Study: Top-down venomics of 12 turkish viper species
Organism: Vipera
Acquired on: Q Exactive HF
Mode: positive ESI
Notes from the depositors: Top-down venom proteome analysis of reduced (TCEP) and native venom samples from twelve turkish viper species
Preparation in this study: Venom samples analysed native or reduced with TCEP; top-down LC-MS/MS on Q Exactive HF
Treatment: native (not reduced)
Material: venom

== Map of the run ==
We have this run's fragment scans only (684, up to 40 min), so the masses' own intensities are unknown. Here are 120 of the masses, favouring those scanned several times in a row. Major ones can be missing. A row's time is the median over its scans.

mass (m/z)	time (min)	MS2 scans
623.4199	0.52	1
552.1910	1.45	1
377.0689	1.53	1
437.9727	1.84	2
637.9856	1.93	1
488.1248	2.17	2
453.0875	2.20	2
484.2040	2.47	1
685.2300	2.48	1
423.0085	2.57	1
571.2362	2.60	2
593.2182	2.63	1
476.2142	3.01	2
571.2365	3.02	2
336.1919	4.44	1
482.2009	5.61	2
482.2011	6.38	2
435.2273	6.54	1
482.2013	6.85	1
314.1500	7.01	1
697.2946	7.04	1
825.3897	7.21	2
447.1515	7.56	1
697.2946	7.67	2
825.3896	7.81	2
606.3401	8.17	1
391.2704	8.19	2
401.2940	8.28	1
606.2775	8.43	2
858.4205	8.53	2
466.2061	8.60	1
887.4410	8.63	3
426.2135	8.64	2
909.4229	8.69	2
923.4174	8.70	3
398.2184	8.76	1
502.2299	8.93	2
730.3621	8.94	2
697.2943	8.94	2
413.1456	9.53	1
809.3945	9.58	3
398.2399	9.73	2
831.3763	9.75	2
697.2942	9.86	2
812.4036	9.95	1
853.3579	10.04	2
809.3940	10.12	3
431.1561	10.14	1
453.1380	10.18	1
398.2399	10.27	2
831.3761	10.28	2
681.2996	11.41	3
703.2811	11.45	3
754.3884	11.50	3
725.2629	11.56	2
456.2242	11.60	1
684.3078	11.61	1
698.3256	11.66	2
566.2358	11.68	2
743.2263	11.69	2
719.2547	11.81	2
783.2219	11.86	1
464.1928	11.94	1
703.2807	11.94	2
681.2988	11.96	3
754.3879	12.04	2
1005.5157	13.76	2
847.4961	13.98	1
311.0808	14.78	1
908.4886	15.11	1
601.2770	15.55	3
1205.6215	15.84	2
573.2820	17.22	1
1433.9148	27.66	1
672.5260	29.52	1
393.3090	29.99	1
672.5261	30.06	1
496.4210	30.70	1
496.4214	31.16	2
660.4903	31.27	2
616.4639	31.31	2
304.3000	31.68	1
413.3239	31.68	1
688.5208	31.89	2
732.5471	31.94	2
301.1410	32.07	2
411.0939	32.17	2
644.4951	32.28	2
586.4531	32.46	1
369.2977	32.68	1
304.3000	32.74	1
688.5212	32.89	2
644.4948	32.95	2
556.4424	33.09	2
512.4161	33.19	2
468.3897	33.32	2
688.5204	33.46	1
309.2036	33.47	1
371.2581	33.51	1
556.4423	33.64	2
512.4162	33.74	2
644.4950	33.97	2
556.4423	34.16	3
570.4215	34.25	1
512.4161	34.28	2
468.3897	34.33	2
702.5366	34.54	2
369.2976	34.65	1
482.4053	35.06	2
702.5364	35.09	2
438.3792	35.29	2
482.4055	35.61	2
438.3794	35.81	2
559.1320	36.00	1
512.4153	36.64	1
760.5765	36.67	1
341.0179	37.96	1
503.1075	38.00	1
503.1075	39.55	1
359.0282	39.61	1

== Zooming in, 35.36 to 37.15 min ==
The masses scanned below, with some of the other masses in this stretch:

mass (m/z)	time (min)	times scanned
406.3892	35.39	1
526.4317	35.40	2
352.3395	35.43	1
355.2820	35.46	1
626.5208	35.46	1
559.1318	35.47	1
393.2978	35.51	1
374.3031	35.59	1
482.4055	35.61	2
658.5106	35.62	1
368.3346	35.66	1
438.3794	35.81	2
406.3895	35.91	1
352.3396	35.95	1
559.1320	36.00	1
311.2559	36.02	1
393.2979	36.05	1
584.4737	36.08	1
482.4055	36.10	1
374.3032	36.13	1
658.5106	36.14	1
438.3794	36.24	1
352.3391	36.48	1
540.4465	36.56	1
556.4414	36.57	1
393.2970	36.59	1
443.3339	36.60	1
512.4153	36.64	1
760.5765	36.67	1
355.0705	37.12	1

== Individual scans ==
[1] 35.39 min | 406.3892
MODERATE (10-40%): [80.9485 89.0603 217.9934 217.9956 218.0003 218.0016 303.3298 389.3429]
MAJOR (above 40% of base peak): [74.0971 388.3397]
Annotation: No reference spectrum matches. No formula scored well. Low-mass fragments fit 89.0603 C4H9O2+, 74.0971 C4H12N+.

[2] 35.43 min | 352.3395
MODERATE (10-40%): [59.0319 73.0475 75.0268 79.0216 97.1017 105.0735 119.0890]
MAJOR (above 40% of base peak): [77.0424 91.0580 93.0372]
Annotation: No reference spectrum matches. No formula scored well. Low-mass fragments fit 97.1017 C7H13+.

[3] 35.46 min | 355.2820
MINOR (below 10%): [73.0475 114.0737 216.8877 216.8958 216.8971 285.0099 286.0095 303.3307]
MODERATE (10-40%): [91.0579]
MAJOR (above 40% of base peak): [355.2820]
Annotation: Likely siloxane background ion. Confidence 0.95.

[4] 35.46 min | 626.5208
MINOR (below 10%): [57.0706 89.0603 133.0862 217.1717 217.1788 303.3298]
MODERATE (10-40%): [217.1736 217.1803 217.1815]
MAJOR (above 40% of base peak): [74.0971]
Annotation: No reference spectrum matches. No formula scored well. Low-mass fragments fit 133.0862 C6H13O3+, 89.0603 C4H9O2+, 74.0971 C4H12N+, 57.0706 C4H9+.

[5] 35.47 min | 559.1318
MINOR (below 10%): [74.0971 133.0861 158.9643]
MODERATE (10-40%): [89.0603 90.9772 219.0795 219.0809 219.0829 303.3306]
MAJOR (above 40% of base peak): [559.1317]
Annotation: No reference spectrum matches. No formula scored well. Low-mass fragments fit 89.0603 C4H9O2+, 74.0971 C4H12N+.

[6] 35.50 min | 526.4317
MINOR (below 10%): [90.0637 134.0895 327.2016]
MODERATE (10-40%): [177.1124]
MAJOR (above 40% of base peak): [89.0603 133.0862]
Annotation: Ion C27H60NO8+, likely [M+NH4]+ of C27H56O8; structure open. Confidence 0.98. Class: Organooxygen compounds.
Structure candidates for C27H56O8 [M+NH4]+, most likely first:
- CCCCCCCCCCCCCOCCOCCOCCOCCOCCOCCOCCO 0.19
- CCCCCCCCCCCC(C)OCCOCCOCCOCCOCCOCCOCCO (in silico) 0.10
- something else 0.71

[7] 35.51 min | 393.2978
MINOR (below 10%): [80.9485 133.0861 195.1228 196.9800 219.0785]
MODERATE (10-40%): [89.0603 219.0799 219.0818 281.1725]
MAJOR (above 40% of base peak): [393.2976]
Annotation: Ion formula C22H42NaO4+; adduct and structure open. A better scan would help confirm this.

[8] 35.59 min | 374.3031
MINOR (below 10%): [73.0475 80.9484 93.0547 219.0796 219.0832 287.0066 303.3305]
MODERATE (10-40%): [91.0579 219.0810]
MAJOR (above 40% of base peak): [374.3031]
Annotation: Ion formula probably C22H41NNaO2+. This ion alone may not settle the call.

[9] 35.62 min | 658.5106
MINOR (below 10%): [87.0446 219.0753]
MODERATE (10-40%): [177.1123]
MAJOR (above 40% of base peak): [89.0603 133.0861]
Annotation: Ion C33H72NO11+, likely [M+NH4]+ of C33H68O11; structure open. Confidence 0.77. Class: Organooxygen compounds.
Structure candidates for C33H68O11 [M+NH4]+, most likely first:
- C13-Alcohol-10-ethoxylate, CCCCCCCCCCCCCOCCOCCOCCOCCOCCOCCOCCOCCOCCOCCO 0.23
- CCCCCCCCCCCC(C)OCCOCCOCCOCCOCCOCCOCCOCCOCCOCCO 0.20
- CC(C)CCCCCCCCCCOCCOCCOCCOCCOCCOCCOCCOCCOCCOCCO 0.05
- something else 0.52

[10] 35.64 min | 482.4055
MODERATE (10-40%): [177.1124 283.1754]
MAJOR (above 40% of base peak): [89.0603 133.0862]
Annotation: Ion C25H56NO7+, likely [M+NH4]+ of C25H52O7; structure open. Confidence 0.88. Class: Organooxygen compounds.
Structure candidates for C25H52O7 [M+NH4]+, most likely first:
- CCCCCCCCCCCCCOCCOCCOCCOCCOCCOCCO 0.27
- CCCCCCCCCCCC(C)OCCOCCOCCOCCOCCOCCO (in silico) 0.08
- something else 0.65

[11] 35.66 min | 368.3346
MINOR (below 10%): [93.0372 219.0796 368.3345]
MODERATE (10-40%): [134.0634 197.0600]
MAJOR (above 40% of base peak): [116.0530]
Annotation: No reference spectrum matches. Formula candidates: C23H46NS+, score 0.09.

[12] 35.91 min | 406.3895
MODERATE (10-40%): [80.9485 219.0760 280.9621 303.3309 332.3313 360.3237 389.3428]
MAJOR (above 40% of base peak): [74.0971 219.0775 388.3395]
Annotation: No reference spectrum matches. No formula scored well. Low-mass fragments fit 74.0971 C4H12N+.

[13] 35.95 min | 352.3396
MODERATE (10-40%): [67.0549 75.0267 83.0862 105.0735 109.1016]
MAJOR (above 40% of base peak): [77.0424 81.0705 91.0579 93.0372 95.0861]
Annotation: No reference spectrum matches. No formula scored well. Low-mass fragments fit 109.1016 C8H13+, 95.0861 C7H11+, 83.0862 C6H11+, 81.0705 C6H9+, 67.0549 C5H7+.

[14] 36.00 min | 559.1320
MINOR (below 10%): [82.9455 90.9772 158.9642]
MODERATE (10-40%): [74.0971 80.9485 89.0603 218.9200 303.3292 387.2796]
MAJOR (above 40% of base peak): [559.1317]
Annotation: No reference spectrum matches. No formula scored well. Low-mass fragments fit 89.0603 C4H9O2+, 74.0971 C4H12N+.

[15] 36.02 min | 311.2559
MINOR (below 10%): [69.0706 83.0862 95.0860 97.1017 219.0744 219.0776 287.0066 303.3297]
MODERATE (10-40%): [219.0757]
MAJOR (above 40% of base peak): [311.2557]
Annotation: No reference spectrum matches. No formula scored well. Low-mass fragments fit 97.1017 C7H13+, 95.0860 C7H11+, 83.0862 C6H11+, 69.0706 C5H9+.

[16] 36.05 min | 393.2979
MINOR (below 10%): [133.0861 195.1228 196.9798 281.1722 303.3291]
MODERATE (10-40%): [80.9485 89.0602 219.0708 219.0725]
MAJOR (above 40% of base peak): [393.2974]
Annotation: Ion formula C22H42NaO4+; adduct and structure open. A better scan would help confirm this.

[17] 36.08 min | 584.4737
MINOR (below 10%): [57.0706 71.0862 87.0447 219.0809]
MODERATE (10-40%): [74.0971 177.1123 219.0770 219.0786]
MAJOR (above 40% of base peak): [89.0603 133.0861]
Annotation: [M+NH4]+ of C30H62O9; a weak lead is CCCCCCCCCCCCCCOCCOCCOCCOCCOCCOCCOCCOCCO or something close to it. Confidence 0.52. Class: Organooxygen compounds.
Structure candidates for C30H62O9 [M+NH4]+, most likely first:
- CCCCCCCCCCCCCCOCCOCCOCCOCCOCCOCCOCCOCCO 0.43
- something else 0.57

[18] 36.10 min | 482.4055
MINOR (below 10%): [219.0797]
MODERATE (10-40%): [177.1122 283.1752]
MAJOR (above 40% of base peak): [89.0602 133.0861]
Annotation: Ion C25H56NO7+, likely [M+NH4]+ of C25H52O7; structure open. Confidence 0.88. Class: Organooxygen compounds.
Structure candidates for C25H52O7 [M+NH4]+, most likely first:
- CCCCCCCCCCCCCOCCOCCOCCOCCOCCOCCO 0.27
- CCCCCCCCCCCC(C)OCCOCCOCCOCCOCCOCCO (in silico) 0.08
- something else 0.65

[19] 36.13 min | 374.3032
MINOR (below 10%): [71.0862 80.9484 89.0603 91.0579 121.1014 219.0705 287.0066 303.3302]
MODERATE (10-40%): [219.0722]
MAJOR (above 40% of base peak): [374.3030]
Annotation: Ion formula probably C22H41NNaO2+. This ion alone may not settle the call.

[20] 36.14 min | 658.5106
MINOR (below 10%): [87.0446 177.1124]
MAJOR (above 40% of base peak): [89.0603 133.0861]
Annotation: Ion C33H72NO11+, likely [M+NH4]+ of C33H68O11; structure open. Confidence 0.77. Class: Organooxygen compounds.
Structure candidates for C33H68O11 [M+NH4]+, most likely first:
- C13-Alcohol-10-ethoxylate, CCCCCCCCCCCCCOCCOCCOCCOCCOCCOCCOCCOCCOCCOCCO 0.23
- CCCCCCCCCCCC(C)OCCOCCOCCOCCOCCOCCOCCOCCOCCOCCO 0.20
- CC(C)CCCCCCCCCCOCCOCCOCCOCCOCCOCCOCCOCCOCCOCCO 0.05
- something else 0.52

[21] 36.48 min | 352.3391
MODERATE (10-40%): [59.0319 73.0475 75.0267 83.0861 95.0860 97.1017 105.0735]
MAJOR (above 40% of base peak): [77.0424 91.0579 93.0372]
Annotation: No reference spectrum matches. No formula scored well. Low-mass fragments fit 97.1017 C7H13+, 95.0860 C7H11+, 83.0861 C6H11+.

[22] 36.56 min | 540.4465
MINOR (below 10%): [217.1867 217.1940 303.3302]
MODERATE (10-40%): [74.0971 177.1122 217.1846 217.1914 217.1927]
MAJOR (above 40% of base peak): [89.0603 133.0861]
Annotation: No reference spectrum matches. No formula scored well. Low-mass fragments fit 89.0603 C4H9O2+, 74.0971 C4H12N+.

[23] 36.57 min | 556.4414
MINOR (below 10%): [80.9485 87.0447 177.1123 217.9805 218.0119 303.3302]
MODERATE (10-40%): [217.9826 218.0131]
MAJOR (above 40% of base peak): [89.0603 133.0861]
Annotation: Ion C28H62NO9+, likely [M+NH4]+ of C28H58O9; structure open. Confidence 0.90. Class: Organooxygen compounds.
Structure candidates for C28H58O9 [M+NH4]+, most likely first:
- Octaethylene glycol monododecyl ether, CCCCCCCCCCCCOCCOCCOCCOCCOCCOCCOCCOCCO 0.49
- something else 0.51

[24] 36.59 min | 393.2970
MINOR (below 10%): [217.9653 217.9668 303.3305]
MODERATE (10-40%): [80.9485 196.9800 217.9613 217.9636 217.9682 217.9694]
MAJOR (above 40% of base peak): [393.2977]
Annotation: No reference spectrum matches. No formula scored well.

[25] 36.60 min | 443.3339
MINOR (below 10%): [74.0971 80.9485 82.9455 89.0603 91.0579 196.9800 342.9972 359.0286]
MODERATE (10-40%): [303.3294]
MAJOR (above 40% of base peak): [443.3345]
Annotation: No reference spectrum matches. No formula scored well. Low-mass fragments fit 89.0603 C4H9O2+, 74.0971 C4H12N+.

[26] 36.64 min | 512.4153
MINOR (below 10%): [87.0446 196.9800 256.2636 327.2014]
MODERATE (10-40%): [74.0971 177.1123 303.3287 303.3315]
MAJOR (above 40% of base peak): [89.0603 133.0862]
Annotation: Ion C26H58NO8+, likely [M+NH4]+ of C26H54O8; structure open. Confidence 0.90. Class: Organooxygen compounds.

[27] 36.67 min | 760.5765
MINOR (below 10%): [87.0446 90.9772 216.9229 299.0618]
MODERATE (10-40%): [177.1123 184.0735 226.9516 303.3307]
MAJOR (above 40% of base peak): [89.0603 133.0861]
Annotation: [M+NH4]+ of C38H78O13; a weak lead is CCCCCCCCCCCCCCOCCOCCOCCOCCOCCOCCOCCOCCOCCOCCOCCOCCO or something close to it. Confidence 0.60. Class: Organooxygen compounds.

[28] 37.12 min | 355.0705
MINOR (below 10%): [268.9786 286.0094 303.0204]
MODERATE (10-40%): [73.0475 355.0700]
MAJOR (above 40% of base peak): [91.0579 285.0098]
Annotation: Likely siloxane background ion. Confidence 0.95.

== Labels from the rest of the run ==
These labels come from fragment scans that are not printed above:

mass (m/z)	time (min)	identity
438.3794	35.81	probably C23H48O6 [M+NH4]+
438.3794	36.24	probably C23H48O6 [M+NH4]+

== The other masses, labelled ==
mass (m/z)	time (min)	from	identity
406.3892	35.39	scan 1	unknown
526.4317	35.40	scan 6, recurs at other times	probably C27H56O8 [M+NH4]+ (perhaps background, or a peak's tail)
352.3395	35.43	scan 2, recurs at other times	unknown (perhaps background, or a peak's tail)
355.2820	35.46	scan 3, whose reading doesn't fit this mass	unknown
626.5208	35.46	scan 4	unknown
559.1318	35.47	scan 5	unknown
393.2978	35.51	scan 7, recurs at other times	probably C22H42NaO4+ (perhaps background, or a peak's tail)
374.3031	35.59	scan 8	tentatively C22H41NNaO2+
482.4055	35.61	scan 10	probably C25H52O7 [M+NH4]+
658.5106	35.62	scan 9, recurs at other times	probably C33H68O11 [M+NH4]+ (perhaps background, or a peak's tail)
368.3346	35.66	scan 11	unknown
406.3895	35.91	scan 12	unknown
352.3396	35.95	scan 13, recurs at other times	unknown (perhaps background, or a peak's tail)
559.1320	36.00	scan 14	unknown
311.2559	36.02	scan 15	unknown
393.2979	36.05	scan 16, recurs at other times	probably C22H42NaO4+ (perhaps background, or a peak's tail)
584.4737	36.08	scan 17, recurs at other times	tentatively CCCCCCCCCCCCCCOCCOCCOCCOCCOCCOCCOCCOCCO or an isomer, C30H62O9 [M+NH4]+, usually a lab contaminant (perhaps background, or a peak's tail)
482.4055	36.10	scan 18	probably C25H52O7 [M+NH4]+
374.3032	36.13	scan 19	tentatively C22H41NNaO2+
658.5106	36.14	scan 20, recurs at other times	probably C33H68O11 [M+NH4]+ (perhaps background, or a peak's tail)
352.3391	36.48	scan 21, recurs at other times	unknown (perhaps background, or a peak's tail)
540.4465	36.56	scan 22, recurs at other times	unknown (perhaps background, or a peak's tail)
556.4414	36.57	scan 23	probably C28H58O9 [M+NH4]+
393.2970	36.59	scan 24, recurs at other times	unknown (perhaps background, or a peak's tail)
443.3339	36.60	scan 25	unknown
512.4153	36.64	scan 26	probably C26H54O8 [M+NH4]+
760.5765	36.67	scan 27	tentatively CCCCCCCCCCCCCCOCCOCCOCCOCCOCCOCCOCCOCCOCCOCCOCCOCCO or an isomer, C38H78O13 [M+NH4]+, usually a lab contaminant
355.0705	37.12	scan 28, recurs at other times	probably a siloxane background ion (perhaps background, or a peak's tail)